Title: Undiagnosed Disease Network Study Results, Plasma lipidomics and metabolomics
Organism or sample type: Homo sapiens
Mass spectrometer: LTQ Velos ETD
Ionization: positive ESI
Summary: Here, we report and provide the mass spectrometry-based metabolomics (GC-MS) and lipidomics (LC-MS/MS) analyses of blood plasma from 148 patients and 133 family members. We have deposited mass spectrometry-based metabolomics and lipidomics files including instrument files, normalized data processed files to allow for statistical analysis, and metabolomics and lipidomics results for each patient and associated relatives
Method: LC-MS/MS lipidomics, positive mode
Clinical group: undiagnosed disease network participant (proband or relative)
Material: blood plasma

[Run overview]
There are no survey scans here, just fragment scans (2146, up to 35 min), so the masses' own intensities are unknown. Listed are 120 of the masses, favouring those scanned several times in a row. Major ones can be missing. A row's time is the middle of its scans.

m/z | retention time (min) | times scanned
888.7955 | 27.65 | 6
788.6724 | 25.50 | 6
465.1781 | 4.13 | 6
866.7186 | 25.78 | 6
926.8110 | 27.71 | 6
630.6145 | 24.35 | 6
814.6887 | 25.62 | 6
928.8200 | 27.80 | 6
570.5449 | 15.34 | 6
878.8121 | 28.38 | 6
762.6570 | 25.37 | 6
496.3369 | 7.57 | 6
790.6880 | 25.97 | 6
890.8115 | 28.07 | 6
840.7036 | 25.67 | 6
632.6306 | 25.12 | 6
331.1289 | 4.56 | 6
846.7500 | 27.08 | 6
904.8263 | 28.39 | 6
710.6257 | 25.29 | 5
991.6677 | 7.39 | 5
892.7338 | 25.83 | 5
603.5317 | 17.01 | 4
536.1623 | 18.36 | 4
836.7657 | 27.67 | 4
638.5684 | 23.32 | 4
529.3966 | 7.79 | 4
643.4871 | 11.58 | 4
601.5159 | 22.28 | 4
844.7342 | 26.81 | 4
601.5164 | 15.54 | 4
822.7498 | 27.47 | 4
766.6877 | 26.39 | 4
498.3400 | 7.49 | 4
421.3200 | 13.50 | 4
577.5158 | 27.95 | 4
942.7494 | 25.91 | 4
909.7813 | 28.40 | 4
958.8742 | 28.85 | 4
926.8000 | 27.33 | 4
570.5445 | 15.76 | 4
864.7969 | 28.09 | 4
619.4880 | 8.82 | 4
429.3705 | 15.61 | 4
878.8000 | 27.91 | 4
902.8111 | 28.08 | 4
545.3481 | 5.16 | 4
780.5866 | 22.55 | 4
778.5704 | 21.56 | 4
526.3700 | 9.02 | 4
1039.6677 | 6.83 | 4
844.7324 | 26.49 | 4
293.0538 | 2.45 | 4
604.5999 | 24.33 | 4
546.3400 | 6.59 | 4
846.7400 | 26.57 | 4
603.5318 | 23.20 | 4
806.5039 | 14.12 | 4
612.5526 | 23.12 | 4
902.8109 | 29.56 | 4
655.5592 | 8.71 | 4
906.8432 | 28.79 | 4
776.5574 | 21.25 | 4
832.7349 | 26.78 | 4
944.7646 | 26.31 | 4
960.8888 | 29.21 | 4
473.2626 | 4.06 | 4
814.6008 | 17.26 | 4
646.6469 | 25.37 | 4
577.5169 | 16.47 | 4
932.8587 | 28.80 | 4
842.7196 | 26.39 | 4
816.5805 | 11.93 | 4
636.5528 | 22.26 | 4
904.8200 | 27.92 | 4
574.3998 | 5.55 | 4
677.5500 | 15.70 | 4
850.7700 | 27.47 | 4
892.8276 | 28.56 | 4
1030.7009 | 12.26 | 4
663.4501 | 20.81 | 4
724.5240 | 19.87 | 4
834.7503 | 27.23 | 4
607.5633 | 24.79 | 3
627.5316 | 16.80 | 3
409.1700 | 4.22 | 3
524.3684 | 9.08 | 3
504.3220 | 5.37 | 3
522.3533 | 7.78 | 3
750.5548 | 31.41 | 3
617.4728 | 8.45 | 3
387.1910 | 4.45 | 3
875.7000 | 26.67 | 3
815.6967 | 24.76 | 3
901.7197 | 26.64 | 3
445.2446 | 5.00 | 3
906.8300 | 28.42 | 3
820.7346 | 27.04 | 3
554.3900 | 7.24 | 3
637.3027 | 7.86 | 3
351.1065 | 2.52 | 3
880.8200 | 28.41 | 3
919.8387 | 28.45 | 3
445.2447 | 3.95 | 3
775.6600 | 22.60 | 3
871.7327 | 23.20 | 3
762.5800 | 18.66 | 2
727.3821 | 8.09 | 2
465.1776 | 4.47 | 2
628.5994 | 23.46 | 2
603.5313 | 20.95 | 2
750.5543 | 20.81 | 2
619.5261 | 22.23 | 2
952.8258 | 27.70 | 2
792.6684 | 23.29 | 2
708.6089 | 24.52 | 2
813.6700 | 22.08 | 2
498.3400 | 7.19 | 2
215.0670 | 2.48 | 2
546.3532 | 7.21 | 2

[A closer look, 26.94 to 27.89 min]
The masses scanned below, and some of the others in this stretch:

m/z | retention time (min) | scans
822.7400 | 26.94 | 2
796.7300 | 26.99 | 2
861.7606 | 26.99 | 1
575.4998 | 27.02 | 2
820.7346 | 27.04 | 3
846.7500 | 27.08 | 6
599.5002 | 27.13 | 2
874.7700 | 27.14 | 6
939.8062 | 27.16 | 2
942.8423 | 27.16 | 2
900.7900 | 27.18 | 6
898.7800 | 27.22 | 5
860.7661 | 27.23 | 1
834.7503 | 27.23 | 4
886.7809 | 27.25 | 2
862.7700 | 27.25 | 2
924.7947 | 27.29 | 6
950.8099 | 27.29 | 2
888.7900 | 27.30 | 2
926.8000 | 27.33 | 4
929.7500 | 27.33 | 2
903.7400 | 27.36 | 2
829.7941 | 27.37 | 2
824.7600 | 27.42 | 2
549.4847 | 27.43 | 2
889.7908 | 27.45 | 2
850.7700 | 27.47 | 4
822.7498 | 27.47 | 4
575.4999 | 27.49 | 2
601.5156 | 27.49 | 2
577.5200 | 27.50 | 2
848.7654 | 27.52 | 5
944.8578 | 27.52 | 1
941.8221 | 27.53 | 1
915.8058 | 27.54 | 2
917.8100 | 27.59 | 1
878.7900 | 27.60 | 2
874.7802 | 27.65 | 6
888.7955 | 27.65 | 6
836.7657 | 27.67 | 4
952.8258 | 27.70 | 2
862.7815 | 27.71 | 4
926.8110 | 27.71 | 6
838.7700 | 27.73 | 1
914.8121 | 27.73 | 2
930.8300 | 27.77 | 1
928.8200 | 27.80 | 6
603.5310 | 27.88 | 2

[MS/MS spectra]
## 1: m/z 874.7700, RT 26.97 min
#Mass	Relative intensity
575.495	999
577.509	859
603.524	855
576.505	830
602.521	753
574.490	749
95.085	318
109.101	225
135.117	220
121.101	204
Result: Ion formula C55H102NO6+; adduct and structure open. What was isolated is the M+2 isotope of that ion.

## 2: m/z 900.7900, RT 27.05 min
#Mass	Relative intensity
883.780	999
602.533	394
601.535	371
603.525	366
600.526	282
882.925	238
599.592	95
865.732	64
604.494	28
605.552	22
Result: Best ion formula, uncertain: C57H104NO6+. What was isolated is the M+2 isotope of that ion.

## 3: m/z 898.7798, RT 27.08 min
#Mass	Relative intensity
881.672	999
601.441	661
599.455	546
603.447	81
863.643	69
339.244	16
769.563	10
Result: Best ion formula, uncertain: C57H104NO6+. This scan alone may not settle the call.

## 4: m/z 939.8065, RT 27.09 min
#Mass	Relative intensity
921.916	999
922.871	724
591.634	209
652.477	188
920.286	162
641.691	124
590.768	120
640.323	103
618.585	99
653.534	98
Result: Best ion formula, uncertain: C59H107N2O6+. This ion alone may not settle the call.

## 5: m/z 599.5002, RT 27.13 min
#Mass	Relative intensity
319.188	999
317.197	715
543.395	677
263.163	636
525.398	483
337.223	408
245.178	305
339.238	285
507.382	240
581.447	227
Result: Best ion formula, uncertain: C39H67O4+. Much of the strong signal is not assigned to this ion.

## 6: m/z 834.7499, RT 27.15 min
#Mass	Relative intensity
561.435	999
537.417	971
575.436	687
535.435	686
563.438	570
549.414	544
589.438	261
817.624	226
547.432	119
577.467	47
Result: Best ion formula, uncertain: C52H100NO6+. Much of the strong signal is not assigned to this ion.

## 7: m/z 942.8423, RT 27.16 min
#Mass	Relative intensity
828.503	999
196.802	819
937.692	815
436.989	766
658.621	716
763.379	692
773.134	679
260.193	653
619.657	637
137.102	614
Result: Best ion formula, uncertain: C60H112NO6+.

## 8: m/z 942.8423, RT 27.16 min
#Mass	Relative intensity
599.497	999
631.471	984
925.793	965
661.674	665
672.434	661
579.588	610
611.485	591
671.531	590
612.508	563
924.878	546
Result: Best ion formula, uncertain: C60H112NO6+.

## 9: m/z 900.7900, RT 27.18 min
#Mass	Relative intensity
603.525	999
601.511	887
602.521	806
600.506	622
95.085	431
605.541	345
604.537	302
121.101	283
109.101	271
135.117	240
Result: Ion formula C57H104NO6+; adduct and structure open. What was isolated is the M+2 isotope of that ion.

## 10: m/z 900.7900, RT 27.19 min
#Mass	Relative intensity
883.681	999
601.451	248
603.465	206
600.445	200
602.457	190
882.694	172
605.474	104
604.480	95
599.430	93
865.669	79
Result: Best ion formula, uncertain: C57H104NO6+. What was isolated is the M+2 isotope of that ion.

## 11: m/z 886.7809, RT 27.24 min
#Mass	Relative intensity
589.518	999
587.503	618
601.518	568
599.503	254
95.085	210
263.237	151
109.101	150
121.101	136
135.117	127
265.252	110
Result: triacylglycerol; TG 53:4; C56H100O6; [M+NH4]+. Sum composition; the individual chains are not resolved.
Fragment ions: 601.518 C39H69O4+; 599.503 C39H67O4+; 589.518 C38H69O4+; 587.503 C38H67O4+; 265.252 C18H33O+; 263.237 C18H31O+; 135.117 C10H15+; 121.101 C9H13+; 109.101 C8H13+; 95.085 C7H11+

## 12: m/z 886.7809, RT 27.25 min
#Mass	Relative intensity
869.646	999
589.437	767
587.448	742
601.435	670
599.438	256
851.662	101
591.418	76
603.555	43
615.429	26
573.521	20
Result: Best ion formula, uncertain: C56H104NO6+. This scan alone may not settle the call. Much of the strong signal is not assigned to this ion.

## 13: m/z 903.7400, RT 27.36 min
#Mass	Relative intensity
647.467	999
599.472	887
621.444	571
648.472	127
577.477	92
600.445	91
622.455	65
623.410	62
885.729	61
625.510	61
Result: Ion formula C57H100NaO6+; adduct and structure open. This scan alone may not settle the call.

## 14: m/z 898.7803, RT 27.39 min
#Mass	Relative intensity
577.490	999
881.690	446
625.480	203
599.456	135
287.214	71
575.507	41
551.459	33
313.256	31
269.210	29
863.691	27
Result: Best ion formula, uncertain: C57H104NO6+. Much of the strong signal is not assigned to this ion.

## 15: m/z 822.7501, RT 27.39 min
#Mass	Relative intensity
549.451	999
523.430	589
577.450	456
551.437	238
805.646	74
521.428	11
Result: Best ion formula, uncertain: C51H100NO6+. This scan alone may not settle the call. Much of the strong signal is not assigned to this ion.

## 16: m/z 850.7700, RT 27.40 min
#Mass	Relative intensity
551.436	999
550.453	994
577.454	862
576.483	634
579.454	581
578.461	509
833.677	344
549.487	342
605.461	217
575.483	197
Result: Best ion formula, uncertain: C53H102NO6+. What was isolated is the M+2 isotope of that ion.

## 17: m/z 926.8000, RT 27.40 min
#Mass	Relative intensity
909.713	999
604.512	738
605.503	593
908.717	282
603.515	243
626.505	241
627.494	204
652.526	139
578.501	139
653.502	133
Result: Best ion formula, uncertain: C59H106NO6+. What was isolated is the M+2 isotope of that ion.

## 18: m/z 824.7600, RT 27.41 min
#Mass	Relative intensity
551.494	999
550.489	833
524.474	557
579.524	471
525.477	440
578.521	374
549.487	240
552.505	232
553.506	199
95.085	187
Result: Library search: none. No formula scored well. Small ions: 95.085 C7H11+.

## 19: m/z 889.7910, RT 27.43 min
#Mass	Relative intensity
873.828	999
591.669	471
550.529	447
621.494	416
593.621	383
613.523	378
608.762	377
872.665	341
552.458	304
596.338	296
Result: Best ion formula, uncertain: C55H105N2O6+. This ion alone may not settle the call.

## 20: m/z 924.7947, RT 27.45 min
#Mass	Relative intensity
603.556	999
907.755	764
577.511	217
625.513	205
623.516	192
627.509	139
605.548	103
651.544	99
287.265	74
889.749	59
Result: Ion formula C59H106NO6+; adduct and structure open.

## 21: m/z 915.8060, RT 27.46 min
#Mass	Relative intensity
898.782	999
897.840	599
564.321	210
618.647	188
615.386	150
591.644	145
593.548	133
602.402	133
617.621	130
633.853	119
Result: Ion formula C57H107N2O6+; adduct and structure open. This ion alone may not settle the call.

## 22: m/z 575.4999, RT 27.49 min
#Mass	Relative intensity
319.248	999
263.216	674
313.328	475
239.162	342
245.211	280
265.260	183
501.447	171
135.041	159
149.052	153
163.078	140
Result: Ion formula C37H67O4+; adduct and structure open. This scan alone may not settle the call. Much of the strong signal is not assigned to this ion.

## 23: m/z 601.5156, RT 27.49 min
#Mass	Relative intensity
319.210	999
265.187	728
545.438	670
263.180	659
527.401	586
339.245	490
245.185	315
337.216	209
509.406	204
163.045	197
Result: Best ion formula, uncertain: C39H69O4+. This scan alone may not settle the call. Much of the strong signal is not assigned to this ion.

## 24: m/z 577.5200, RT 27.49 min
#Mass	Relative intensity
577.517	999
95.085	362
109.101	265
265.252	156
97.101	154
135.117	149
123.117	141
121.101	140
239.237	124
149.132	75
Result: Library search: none. No formula scored well. Small ions: 149.132 C11H17+, 135.117 C10H15+, 123.117 C9H15+, 121.101 C9H13+, 109.101 C8H13+, 97.101 C7H13+, 95.085 C7H11+.

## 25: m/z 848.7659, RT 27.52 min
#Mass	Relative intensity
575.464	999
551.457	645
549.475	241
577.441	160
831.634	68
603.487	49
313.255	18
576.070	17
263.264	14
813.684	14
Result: Best ion formula, uncertain: C53H102NO6+. Much of the strong signal is not assigned to this ion.

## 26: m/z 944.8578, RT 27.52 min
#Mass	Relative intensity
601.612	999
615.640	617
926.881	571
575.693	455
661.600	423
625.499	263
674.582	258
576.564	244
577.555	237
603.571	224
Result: Ion formula C60H114NO6+; adduct and structure open. Likely class: Glycerolipids.
Fragment ions: 674.582 C43H78O5+•; 661.600 C42H79NO4+•; 615.640 C43H83O+; 603.571 C40H75O3+; 577.555 C38H73O3+

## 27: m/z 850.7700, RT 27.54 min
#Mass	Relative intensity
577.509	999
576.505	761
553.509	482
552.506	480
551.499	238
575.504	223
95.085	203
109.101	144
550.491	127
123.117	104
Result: Best ion formula, uncertain: C53H102NO6+. What was isolated is the M+2 isotope of that ion.

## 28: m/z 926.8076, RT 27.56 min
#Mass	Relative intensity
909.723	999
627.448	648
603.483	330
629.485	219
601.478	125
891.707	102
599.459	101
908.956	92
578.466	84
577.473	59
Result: Best ion formula, uncertain: C59H108NO6+. This scan alone may not settle the call. Much of the strong signal is not assigned to this ion.

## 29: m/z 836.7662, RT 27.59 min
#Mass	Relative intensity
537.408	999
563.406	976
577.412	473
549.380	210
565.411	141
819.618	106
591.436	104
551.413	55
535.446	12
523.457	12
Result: Ion formula C52H102NO6+; adduct and structure open. This scan alone may not settle the call. Much of the strong signal is not assigned to this ion.

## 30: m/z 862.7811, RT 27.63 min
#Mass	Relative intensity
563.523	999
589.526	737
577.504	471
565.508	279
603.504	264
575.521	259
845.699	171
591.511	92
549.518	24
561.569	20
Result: Ion formula C54H104NO6+; adduct and structure open. Likely class: Glycerolipids.
Fragment ions: 577.504 C36H67NO4+•; 575.521 C34H71O6+

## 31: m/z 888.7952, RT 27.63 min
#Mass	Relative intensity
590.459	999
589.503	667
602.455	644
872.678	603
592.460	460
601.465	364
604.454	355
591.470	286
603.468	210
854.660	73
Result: Best ion formula, uncertain: C56H106NO6+. This scan alone may not settle the call. Much of the strong signal is not assigned to this ion.

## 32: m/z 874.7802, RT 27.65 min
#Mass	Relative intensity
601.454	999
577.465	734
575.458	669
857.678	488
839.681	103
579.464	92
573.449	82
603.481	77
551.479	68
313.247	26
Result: Best ion formula, uncertain: C55H104NO6+. This scan alone may not settle the call. Much of the strong signal is not assigned to this ion.

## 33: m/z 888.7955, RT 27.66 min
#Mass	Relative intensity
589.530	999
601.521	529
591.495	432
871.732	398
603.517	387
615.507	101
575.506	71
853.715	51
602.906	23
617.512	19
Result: Best ion formula, uncertain: C56H106NO6+. This scan alone may not settle the call.

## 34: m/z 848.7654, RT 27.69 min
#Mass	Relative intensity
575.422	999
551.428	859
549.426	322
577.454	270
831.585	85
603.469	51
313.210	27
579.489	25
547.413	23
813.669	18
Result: Ion formula C53H102NO6+; adduct and structure open. This scan alone may not settle the call. Much of the strong signal is not assigned to this ion.

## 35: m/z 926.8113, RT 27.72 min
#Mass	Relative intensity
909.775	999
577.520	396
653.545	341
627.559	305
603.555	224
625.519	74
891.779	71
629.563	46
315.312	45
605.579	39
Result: Ion formula C59H108NO6+; adduct and structure open. Likely class: Glycerolipids. This scan alone may not settle the call.
Fragment ions: 891.779 C59H103O5+; 653.545 C43H73O4+; 627.559 C41H73NO3+•; 625.519 C41H69O4+; 603.555 C36H75O6+

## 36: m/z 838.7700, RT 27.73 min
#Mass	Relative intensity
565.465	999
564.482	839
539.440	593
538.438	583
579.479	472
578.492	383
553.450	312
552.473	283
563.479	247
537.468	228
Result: Best ion formula, uncertain: C52H102NO6+. What was isolated is the M+2 isotope of that ion.

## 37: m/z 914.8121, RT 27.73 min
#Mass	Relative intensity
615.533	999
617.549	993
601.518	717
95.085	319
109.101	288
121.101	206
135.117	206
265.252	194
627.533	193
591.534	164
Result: Lipid: TG 55:4 (C58H104O6, [M+NH4]+).
Fragment ions: 627.533 C41H71O4+; 617.549 C40H73O4+; 615.533 C40H71O4+; 601.518 C39H69O4+; 591.534 C38H71O4+; 265.252 C18H33O+; 135.117 C10H15+; 121.101 C9H13+; 109.101 C8H13+; 95.085 C7H11+

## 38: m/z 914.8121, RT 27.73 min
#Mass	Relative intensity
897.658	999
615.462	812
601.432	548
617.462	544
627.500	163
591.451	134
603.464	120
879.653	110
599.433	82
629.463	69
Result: Best ion formula, uncertain: C58H108NO6+. Much of the strong signal is not assigned to this ion.

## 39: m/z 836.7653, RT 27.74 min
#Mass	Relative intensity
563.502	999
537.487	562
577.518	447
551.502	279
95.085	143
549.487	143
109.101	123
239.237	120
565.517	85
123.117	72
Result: [M+NH4]+ of TG 49:1, C52H98O6 (rule-based lipid annotation). Only the total of carbons and double bonds is known.
Fragment ions: 577.518 C37H69O4+; 565.517 C36H69O4+; 563.502 C36H67O4+; 551.502 C35H67O4+; 549.487 C35H65O4+; 537.487 C34H65O4+; 239.237 C16H31O+; 123.117 C9H15+; 109.101 C8H13+; 95.085 C7H11+

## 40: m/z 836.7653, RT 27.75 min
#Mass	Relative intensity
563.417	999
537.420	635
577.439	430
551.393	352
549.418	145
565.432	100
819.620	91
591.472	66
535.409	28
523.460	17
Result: Ion formula C52H102NO6+; adduct and structure open. This scan alone may not settle the call. Much of the strong signal is not assigned to this ion.

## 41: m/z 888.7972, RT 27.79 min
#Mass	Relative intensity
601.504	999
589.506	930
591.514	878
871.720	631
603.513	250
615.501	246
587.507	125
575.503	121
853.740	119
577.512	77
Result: Ion formula C56H106NO6+; adduct and structure open.

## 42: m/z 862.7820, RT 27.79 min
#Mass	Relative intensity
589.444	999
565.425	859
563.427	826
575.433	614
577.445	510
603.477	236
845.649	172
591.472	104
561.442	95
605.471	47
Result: Best ion formula, uncertain: C54H104NO6+. This scan alone may not settle the call. Much of the strong signal is not assigned to this ion.

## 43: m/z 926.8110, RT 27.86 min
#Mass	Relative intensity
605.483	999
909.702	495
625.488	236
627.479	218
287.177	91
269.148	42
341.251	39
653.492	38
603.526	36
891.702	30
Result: Best ion formula, uncertain: C59H108NO6+.

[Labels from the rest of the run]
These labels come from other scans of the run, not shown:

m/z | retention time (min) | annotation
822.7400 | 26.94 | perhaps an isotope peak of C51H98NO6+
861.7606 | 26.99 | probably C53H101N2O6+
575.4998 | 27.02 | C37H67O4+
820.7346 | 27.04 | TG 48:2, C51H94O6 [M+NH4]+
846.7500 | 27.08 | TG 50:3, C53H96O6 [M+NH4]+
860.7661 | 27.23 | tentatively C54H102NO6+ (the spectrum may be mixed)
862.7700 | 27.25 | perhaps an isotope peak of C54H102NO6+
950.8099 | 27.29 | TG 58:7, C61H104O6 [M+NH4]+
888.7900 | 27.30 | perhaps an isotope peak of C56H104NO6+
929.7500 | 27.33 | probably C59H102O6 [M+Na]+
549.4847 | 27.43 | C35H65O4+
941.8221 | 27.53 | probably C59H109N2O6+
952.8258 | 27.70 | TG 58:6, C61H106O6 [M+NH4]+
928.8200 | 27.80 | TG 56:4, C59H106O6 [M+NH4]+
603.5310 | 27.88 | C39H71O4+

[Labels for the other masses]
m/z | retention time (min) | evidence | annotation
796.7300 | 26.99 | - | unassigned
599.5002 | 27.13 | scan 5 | tentatively C39H67O4+ (the spectrum may be mixed)
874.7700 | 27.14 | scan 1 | perhaps an isotope peak of C55H102NO6+
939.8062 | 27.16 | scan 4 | tentatively C59H107N2O6+
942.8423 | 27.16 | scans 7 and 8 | tentatively C60H112NO6+
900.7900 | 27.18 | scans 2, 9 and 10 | perhaps an isotope peak of C57H104NO6+
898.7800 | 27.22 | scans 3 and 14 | tentatively C57H104NO6+
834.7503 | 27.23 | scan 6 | tentatively C52H100NO6+ (the spectrum may be mixed)
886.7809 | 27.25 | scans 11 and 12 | TG 53:4, C56H100O6 [M+NH4]+
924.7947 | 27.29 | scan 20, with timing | probably [M+NH4]+ of the molecule that gives 929.7500 (C59H102O6)
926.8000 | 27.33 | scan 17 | perhaps an isotope peak of C59H106NO6+
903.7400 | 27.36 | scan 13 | probably C57H100NaO6+
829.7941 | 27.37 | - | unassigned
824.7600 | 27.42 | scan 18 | unassigned
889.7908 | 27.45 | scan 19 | tentatively C55H105N2O6+
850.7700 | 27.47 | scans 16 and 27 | perhaps an isotope peak of C53H102NO6+
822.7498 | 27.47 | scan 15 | tentatively C51H100NO6+ (the spectrum may be mixed)
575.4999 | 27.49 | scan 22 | probably C37H67O4+ (the spectrum may be mixed)
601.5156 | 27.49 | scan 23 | tentatively C39H69O4+ (the spectrum may be mixed)
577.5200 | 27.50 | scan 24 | unassigned
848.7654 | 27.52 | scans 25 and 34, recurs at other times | tentatively C53H102NO6+ (the spectrum may be mixed) (perhaps background, or a peak's tail)
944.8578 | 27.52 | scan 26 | C60H114NO6+
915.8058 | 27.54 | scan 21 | probably C57H107N2O6+
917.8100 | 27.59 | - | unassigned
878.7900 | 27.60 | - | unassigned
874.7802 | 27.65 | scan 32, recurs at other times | tentatively C55H104NO6+ (the spectrum may be mixed) (perhaps background, or a peak's tail)
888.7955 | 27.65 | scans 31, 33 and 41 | tentatively C56H106NO6+ (the spectrum may be mixed)
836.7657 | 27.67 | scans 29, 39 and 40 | TG 49:1, C52H98O6 [M+NH4]+
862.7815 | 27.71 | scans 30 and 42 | C54H104NO6+
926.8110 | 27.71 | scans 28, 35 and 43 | tentatively C59H108NO6+ (the spectrum may be mixed)
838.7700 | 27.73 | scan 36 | perhaps an isotope peak of C52H102NO6+
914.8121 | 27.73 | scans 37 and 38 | TG 55:4, C58H104O6 [M+NH4]+
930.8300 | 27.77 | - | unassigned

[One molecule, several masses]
- At 27.33 min, 2 masses probably come from one molecule, C59H102O6: 929.7500 [M+Na]+ and 924.7947 [M+NH4]+.